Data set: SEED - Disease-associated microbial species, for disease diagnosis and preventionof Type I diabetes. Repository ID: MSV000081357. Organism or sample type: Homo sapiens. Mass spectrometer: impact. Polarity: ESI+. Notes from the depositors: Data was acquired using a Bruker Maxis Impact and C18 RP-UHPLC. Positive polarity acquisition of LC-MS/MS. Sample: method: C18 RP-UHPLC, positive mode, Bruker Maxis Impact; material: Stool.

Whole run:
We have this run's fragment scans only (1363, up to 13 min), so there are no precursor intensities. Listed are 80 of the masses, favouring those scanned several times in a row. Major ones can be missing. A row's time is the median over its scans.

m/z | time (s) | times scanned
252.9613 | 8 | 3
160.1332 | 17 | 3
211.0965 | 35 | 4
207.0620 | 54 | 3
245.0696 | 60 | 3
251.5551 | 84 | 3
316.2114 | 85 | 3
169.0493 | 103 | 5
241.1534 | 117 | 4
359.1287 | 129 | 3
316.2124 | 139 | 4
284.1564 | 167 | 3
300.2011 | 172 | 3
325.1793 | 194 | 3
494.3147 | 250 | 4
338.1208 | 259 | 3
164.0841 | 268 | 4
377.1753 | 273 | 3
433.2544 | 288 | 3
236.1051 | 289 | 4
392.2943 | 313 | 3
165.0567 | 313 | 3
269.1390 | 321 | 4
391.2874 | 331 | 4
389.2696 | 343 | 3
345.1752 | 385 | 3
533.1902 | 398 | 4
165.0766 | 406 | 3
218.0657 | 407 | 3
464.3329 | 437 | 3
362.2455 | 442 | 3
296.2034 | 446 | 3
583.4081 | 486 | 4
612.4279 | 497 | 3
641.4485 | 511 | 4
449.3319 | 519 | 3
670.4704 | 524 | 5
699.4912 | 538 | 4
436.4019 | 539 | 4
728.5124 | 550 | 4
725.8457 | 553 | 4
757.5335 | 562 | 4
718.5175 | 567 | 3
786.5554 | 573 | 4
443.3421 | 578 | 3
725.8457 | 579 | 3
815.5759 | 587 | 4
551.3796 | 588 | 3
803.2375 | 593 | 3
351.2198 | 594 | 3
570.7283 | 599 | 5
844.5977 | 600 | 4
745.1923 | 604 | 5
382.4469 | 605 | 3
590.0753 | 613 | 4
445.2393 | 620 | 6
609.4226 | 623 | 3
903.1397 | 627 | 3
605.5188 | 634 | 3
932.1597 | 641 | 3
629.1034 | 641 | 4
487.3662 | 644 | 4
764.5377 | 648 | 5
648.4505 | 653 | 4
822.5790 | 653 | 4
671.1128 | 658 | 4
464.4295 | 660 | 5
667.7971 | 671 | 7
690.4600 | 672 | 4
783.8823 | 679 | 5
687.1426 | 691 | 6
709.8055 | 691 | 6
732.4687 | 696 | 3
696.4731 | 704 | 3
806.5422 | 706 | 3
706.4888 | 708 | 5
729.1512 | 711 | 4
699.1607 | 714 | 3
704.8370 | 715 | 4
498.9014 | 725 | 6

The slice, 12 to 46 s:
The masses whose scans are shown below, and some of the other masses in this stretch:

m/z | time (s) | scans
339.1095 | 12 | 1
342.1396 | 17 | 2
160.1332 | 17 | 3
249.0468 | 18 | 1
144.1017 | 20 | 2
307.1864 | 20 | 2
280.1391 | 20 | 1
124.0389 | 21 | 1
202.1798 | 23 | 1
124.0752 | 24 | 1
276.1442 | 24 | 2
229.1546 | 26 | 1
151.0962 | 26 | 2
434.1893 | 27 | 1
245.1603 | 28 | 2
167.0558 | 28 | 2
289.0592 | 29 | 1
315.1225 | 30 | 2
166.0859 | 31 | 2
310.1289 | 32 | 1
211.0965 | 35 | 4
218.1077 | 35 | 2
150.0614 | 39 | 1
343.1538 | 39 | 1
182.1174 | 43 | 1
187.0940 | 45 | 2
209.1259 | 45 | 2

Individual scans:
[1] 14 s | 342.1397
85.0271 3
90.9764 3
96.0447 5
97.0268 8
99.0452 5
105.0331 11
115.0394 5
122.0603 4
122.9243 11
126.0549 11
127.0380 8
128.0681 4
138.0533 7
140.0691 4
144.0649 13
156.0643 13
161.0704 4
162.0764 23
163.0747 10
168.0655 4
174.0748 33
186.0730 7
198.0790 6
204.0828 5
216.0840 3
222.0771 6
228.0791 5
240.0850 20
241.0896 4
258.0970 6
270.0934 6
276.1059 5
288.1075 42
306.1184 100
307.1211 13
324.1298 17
C12H24NO10+; most likely C12H23NO10 as [M+H]+. No structure assigned. (p = 0.95).
Annotated peaks: 96.0447 C5H6NO+; 97.0268 C5H5O2+; 99.0452 C5H7O2+; 105.0331 C7H5O+; 115.0394 C5H7O3+; 126.0549 C6H8NO2+; 127.0380 C6H7O3+; 138.0533 C7H8NO2+; 144.0649 C6H10NO3+; 156.0643 C7H10NO3+; 162.0764 C6H12NO4+; 163.0747 C10H11O2+; 174.0748 C7H12NO4+; 222.0771 C11H12NO4+; 240.0850 C11H14NO5+; 258.0970 C11H16NO6+; 276.1059 C11H18NO7+; 288.1075 C12H18NO7+ (3 H2O lost); 306.1184 C12H20NO8+ (2 H2O lost); 324.1298 C12H22NO9+ (H2O lost)

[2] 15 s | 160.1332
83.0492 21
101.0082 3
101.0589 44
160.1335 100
Ion formula C8H18NO2+; adduct and structure open. (p = 1.00).
Annotated peaks: 83.0492 C5H7O+; 101.0589 C5H9O2+ (C3H9N lost); 160.1335 precursor

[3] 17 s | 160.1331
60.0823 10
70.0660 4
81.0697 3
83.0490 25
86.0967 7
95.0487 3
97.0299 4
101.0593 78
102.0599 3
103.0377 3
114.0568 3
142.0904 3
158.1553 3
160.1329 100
Ion formula C8H18NO2+; adduct and structure open. (p = 1.00).
Annotated peaks: 60.0823 C3H10N+; 70.0660 C4H8N+ (C4H10O2 lost); 83.0490 C5H7O+; 86.0967 C5H12N+ (C3H6O2 lost); 101.0593 C5H9O2+ (C3H9N lost); 160.1329 precursor

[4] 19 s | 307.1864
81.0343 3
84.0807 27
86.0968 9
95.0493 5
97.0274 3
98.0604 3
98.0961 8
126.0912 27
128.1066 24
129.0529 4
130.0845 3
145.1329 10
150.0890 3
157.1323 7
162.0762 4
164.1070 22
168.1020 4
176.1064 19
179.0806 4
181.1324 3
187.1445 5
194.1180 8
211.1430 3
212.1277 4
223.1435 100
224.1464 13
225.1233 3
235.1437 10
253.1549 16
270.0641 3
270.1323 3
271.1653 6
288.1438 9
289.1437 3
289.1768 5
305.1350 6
C13H27N2O6+; most likely C13H26N2O6 as [M+H]+. No structure assigned. (p = 0.96). Class: Organooxygen compounds.
Annotated peaks: 84.0807 C5H10N+; 86.0968 C5H12N+; 95.0493 C6H7O+; 98.0961 C6H12N+; 126.0912 C7H12NO+; 128.1066 C7H14NO+; 129.0529 C6H9O3+; 145.1329 C7H17N2O+; 157.1323 C8H17N2O+; 164.1070 C10H14NO+; 176.1064 C11H14NO+; 187.1445 C9H19N2O2+; 194.1180 C11H16NO2+; 212.1277 C11H18NO3+; 223.1435 C12H19N2O2+; 235.1437 C13H19N2O2+; 253.1549 C13H21N2O3+ (3 H2O lost); 271.1653 C13H23N2O4+ (2 H2O lost); 289.1768 C13H25N2O5+ (H2O lost)
Possible structures for C13H26N2O6 [M+H]+ (probability): CC(=O)NCCCCCNCC(=O)C(O)C(O)C(O)CO (in silico), p=18%; CC(=O)NCCCCCNCC1(O)OC(CO)C(O)C1O (in silico), p=3%; other, p=79%

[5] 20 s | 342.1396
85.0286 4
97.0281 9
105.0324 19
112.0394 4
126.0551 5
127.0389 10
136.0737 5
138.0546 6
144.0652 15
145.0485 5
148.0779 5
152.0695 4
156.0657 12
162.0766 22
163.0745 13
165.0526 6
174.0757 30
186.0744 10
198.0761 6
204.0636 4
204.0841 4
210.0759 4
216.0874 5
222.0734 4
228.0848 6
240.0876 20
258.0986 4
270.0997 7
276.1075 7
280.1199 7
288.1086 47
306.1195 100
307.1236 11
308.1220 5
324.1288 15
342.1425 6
C12H24NO10+; most likely C12H23NO10 as [M+H]+. No structure assigned. (p = 0.95).
Annotated peaks: 97.0281 C5H5O2+; 105.0324 C7H5O+; 126.0551 C6H8NO2+; 127.0389 C6H7O3+; 138.0546 C7H8NO2+; 144.0652 C6H10NO3+; 145.0485 C6H9O4+; 156.0657 C7H10NO3+; 162.0766 C6H12NO4+; 163.0745 C10H11O2+; 165.0526 C9H9O3+; 174.0757 C7H12NO4+; 186.0744 C8H12NO4+; 198.0761 C9H12NO4+; 204.0841 C8H14NO5+; 216.0874 C9H14NO5+; 228.0848 C10H14NO5+; 240.0876 C11H14NO5+; 270.0997 C12H16NO6+; 276.1075 C11H18NO7+; 288.1086 C12H18NO7+ (3 H2O lost); 306.1195 C12H20NO8+ (2 H2O lost); 324.1288 C12H22NO9+ (H2O lost); 342.1425 precursor

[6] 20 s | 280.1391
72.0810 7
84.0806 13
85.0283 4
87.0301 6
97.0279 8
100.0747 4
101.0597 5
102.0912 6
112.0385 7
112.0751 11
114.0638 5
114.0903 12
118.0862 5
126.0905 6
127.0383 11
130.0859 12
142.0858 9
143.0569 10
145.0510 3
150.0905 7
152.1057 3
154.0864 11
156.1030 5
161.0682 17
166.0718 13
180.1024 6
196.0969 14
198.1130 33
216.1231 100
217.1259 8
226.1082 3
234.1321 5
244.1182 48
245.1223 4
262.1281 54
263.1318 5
C11H22NO7+; most likely C11H21NO7 as [M+H]+. No structure assigned. (p = 0.98). Class: Carboxylic acids and derivatives.
Annotated peaks: 72.0810 C4H10N+; 84.0806 C5H10N+; 97.0279 C5H5O2+; 101.0597 C5H9O2+; 102.0912 C5H12NO+; 112.0385 C5H6NO2+; 112.0751 C6H10NO+; 114.0903 C6H12NO+; 118.0862 C5H12NO2+; 126.0905 C7H12NO+; 127.0383 C6H7O3+; 130.0859 C6H12NO2+; 142.0858 C7H12NO2+; 150.0905 C9H12NO+; 154.0864 C8H12NO2+; 156.1030 C8H14NO2+; 166.0718 C5H12NO5+; 180.1024 C10H14NO2+; 196.0969 C10H14NO3+; 198.1130 C10H16NO3+; 216.1231 C10H18NO4+ (CH2O2 + H2O lost); 234.1321 C10H20NO5+ (CH2O2 lost); 244.1182 C11H18NO5+ (2 H2O lost); 262.1281 C11H20NO6+ (H2O lost)
Possible structures for C11H21NO7 [M+H]+ (probability): CC(C)C(NCC(=O)C(O)C(O)C(O)CO)C(=O)O, p=22%; N-(1-Deoxy-1-fructosyl)valine, CC(C)C(NCC1(O)OC(CO)C(O)C1O)C(=O)O, p=20%; N-(1-deoxy-fructopyranos-1-yl)-valine betaine, CC(C)C(NCC1(O)OCC(O)C(O)C1O)C(=O)O, p=19%; CC(C)C(NC(C=O)C(O)C(O)C(O)CO)C(=O)O, p=8%; other, p=31%

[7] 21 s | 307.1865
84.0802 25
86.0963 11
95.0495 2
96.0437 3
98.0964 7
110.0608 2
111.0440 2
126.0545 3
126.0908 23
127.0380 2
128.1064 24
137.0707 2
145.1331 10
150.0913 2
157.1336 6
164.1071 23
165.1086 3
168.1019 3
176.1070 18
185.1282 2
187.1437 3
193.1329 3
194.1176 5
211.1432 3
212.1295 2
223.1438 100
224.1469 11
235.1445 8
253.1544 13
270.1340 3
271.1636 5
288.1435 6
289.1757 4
C13H27N2O6+; most likely C13H26N2O6 as [M+H]+. No structure assigned. (p = 0.97). Class: Organooxygen compounds.
Annotated peaks: 84.0802 C5H10N+; 86.0963 C5H12N+; 98.0964 C6H12N+; 126.0908 C7H12NO+; 128.1064 C7H14NO+; 145.1331 C7H17N2O+; 157.1336 C8H17N2O+; 164.1071 C10H14NO+; 176.1070 C11H14NO+; 194.1176 C11H16NO2+; 223.1438 C12H19N2O2+; 235.1445 C13H19N2O2+; 253.1544 C13H21N2O3+ (3 H2O lost); 271.1636 C13H23N2O4+ (2 H2O lost); 289.1757 C13H25N2O5+ (H2O lost)
Possible structures for C13H26N2O6 [M+H]+ (probability): CC(=O)NCCCCCNCC(=O)C(O)C(O)C(O)CO (in silico), p=18%; CC(=O)NCCCCCNCC1(O)OC(CO)C(O)C1O (in silico), p=3%; other, p=79%

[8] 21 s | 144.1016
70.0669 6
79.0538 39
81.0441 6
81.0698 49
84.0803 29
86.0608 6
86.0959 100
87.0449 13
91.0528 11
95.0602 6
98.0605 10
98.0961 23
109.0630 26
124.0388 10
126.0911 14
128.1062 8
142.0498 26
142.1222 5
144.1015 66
Ion formula C7H14NO2+; adduct and structure open. (p = 1.00).
Annotated peaks: 70.0669 C4H8N+ (C3H6O2 lost); 79.0538 C6H7+; 81.0698 C6H9+ (CH5NO2 lost); 84.0803 C5H10N+ (C2H4O2 lost); 86.0608 C4H8NO+ (C3H6O lost); 86.0959 C5H12N+ (C2H2O2 lost); 87.0449 C4H7O2+ (C3H7N lost); 91.0528 C7H7+ (2 H2O + NH3 lost); 98.0605 C5H8NO+ (C2H6O lost); 98.0961 C6H12N+ (CH2O2 lost); 109.0630 C7H9O+ (H2O + NH3 lost); 126.0911 C7H12NO+ (H2O lost); 144.1015 precursor

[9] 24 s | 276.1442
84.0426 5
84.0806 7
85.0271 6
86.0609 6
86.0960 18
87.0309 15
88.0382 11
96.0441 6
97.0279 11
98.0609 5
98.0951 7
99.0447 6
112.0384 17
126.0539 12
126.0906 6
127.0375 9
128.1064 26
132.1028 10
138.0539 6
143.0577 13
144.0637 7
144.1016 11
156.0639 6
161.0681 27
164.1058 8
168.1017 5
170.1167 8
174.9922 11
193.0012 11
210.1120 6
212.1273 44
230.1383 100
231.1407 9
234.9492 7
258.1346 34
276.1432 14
Ion formula C12H22NO6+; adduct and structure open. (p = 1.00). Class: Carboxylic acids and derivatives.
Annotated peaks: 84.0426 C4H6NO+; 84.0806 C5H10N+; 85.0271 C4H5O2+; 86.0609 C4H8NO+; 86.0960 C5H12N+; 88.0382 C3H6NO2+; 96.0441 C5H6NO+; 97.0279 C5H5O2+; 98.0609 C5H8NO+; 98.0951 C6H12N+; 99.0447 C5H7O2+; 112.0384 C5H6NO2+; 126.0539 C6H8NO2+; 126.0906 C7H12NO+; 127.0375 C6H7O3+; 128.1064 C7H14NO+; 132.1028 C6H14NO2+; 138.0539 C7H8NO2+; 144.0637 C6H10NO3+; 144.1016 C7H14NO2+; 156.0639 C7H10NO3+; 164.1058 C10H14NO+; 168.1017 C9H14NO2+; 170.1167 C9H16NO2+; 210.1120 C11H16NO3+; 212.1273 C11H18NO3+ (CH2O2 + H2O lost); 230.1383 C11H20NO4+ (CH2O2 lost); 258.1346 C12H20NO5+ (H2O lost); 276.1432 precursor

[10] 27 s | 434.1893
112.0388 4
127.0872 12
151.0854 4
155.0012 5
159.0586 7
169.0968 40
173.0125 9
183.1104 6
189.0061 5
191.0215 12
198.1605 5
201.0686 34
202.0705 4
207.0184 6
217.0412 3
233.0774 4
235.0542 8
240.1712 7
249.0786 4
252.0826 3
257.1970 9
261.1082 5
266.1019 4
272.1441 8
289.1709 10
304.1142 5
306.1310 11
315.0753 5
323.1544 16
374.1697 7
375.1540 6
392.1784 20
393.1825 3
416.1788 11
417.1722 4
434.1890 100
C17H32N5O4S2+; most likely C17H31N5O4S2 as [M+H]+. No structure assigned. (p = 0.82).
Annotated peaks: 112.0388 C5H6NO2+; 127.0872 C6H11N2O+; 151.0854 C8H11N2O+; 155.0012 C4H3N4OS+; 159.0586 C6H11N2OS+; 169.0968 C8H13N2O2+; 173.0125 C4H5N4O2S+; 189.0061 C4H5N4O3S+; 198.1605 C10H20N3O+; 233.0774 C9H17N2OS2+; 240.1712 C12H22N3O2+; 249.0786 C14H17S2+; 257.1970 C12H25N4O2+; 272.1441 C12H22N3O2S+; 289.1709 C12H25N4O2S+; 306.1310 C12H24N3O2S2+; 374.1697 C15H28N5O2S2+ (C2H4O2 lost); 375.1540 C15H27N4O3S2+ (C2H5NO lost); 392.1784 C15H30N5O3S2+ (C2H2O lost); 416.1788 C17H30N5O3S2+ (H2O lost); 434.1890 precursor

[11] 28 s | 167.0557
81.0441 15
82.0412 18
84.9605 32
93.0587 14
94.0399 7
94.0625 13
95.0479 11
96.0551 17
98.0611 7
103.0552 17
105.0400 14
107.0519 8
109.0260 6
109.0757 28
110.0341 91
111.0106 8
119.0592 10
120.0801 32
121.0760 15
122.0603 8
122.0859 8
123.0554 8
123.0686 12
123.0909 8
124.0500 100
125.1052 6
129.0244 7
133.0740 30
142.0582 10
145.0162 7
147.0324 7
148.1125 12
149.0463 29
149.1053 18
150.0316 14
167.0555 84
C6H7N4O2+; most likely C6H6N4O2 as [M+H]+. No structure assigned.

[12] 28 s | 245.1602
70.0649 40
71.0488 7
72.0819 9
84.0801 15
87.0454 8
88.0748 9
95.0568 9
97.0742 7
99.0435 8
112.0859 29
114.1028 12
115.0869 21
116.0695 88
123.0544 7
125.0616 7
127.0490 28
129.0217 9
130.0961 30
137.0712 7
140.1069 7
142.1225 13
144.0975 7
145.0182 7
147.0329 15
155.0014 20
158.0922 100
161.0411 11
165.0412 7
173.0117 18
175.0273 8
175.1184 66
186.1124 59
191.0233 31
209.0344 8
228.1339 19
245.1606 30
C10H21N4O3+; most likely C10H20N4O3 as [M+H]+. No structure assigned. (p = 0.85). Class: Carboxylic acids and derivatives. A better scan would help confirm this.
Annotated peaks: 70.0649 C4H8N+; 71.0488 C4H7O+; 72.0819 C4H10N+; 84.0801 C5H10N+; 87.0454 C4H7O2+; 88.0748 C4H10NO+; 97.0742 C5H9N2+; 99.0435 C5H7O2+; 112.0859 C5H10N3+; 114.1028 C5H12N3+; 115.0869 C5H11N2O+; 116.0695 C5H10NO2+; 123.0544 C6H7N2O+; 127.0490 C5H7N2O2+; 130.0961 C5H12N3O+; 137.0712 C7H9N2O+; 140.1069 C8H14NO+; 142.1225 C8H16NO+; 158.0922 C6H12N3O2+ (C4H9NO lost); 175.1184 C6H15N4O2+ (C4H6O lost); 186.1124 C9H16NO3+ (CH5N3 lost); 228.1339 C10H18N3O3+ (NH3 lost); 245.1606 precursor

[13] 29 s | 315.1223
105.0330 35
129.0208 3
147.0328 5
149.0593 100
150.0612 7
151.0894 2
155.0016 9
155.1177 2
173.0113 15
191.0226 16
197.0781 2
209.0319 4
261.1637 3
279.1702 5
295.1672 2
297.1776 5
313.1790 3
[M+H]+ of C18H18O5; a weak lead is Diethylene glycol dibenzoate, O=C(OCCOCCOC(=O)c1ccccc1)c1ccccc1 or something close to it. A better scan would help confirm this. (p = 0.69).
Annotated peaks: 105.0330 C7H5O+; 149.0593 C9H9O2+
Possible structures for C18H18O5 [M+H]+ (probability): Diethylene glycol dibenzoate, O=C(OCCOCCOC(=O)c1ccccc1)c1ccccc1, p=42%; other, p=58%

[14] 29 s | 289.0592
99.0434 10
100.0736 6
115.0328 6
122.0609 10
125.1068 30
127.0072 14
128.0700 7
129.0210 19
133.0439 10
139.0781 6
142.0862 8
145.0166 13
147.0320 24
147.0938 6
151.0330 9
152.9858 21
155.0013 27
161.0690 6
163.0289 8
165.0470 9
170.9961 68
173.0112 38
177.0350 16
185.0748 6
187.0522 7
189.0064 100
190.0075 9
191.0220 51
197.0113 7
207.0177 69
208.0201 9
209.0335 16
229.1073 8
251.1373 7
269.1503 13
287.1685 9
Likely metal adduct ion. (p = 0.63)

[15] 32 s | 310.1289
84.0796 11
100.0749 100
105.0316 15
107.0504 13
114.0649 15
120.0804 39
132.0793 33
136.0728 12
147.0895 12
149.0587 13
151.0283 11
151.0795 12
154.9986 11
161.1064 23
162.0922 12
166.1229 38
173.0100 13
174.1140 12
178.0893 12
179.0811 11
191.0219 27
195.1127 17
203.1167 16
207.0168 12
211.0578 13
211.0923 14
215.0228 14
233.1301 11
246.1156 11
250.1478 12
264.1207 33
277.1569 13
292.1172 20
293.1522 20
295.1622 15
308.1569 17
Tentative composition C15H20NO6+. (p = 0.54).
Annotated peaks: 84.0796 C5H10N+; 100.0749 C5H10NO+; 105.0316 C7H5O+; 107.0504 C7H7O+; 120.0804 C8H10N+; 132.0793 C9H10N+; 149.0587 C9H9O2+; 162.0922 C10H12NO+; 166.1229 C10H16NO+; 174.1140 C8H16NO3+; 211.0578 C10H11O5+ (C5H9NO lost); 264.1207 C14H18NO4+ (CH2O2 lost); 292.1172 C15H18NO5+ (H2O lost)

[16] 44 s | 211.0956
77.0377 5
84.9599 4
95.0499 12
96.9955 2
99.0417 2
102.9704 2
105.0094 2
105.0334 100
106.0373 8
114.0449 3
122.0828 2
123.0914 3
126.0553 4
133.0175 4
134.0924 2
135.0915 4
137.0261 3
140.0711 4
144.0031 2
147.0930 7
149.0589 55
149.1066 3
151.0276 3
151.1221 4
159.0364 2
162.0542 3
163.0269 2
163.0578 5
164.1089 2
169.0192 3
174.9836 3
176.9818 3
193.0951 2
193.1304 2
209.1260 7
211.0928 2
Tentatively 2-(2-Hydroxyethoxy)ethyl benzoate, O=C(OCCOCCO)c1ccccc1 (C11H14O4, [M+H]+). A better scan would help confirm this. (p = 0.65).
Annotated peaks: 77.0377 C6H5+; 95.0499 C6H7O+; 105.0334 C7H5O+; 149.0589 C9H9O2+ (C2H6O2 lost)
Possible structures for C11H14O4 [M+H]+ (probability): 2-(2-Hydroxyethoxy)ethyl benzoate, O=C(OCCOCCO)c1ccccc1, p=65%; other, p=35%

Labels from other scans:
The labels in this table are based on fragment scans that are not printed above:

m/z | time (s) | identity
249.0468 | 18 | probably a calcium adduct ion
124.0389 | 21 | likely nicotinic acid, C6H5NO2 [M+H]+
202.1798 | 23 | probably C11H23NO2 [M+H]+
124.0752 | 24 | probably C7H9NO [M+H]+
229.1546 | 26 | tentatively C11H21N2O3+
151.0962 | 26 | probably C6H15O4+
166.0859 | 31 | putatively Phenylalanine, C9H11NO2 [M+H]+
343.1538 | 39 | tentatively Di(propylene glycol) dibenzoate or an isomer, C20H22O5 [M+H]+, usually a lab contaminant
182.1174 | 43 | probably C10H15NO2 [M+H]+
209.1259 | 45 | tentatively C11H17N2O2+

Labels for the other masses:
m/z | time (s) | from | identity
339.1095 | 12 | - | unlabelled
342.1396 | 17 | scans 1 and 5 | probably C12H23NO10 [M+H]+
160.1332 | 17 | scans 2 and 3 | C8H18NO2+
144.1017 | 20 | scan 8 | C7H14NO2+
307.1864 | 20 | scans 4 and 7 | probably C13H26N2O6 [M+H]+
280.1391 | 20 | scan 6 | probably C11H21NO7 [M+H]+
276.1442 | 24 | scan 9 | C12H22NO6+
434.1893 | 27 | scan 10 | probably C17H31N5O4S2 [M+H]+
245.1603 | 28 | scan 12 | probably C10H20N4O3 [M+H]+
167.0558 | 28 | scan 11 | probably C6H6N4O2 [M+H]+
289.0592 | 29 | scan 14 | probably a metal adduct ion
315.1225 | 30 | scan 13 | tentatively Diethylene glycol dibenzoate or an isomer, C18H18O5 [M+H]+, usually a lab contaminant
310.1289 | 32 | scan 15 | tentatively C15H20NO6+
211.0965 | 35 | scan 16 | tentatively 2-(2-Hydroxyethoxy)ethyl benzoate, C11H14O4 [M+H]+, usually a lab contaminant
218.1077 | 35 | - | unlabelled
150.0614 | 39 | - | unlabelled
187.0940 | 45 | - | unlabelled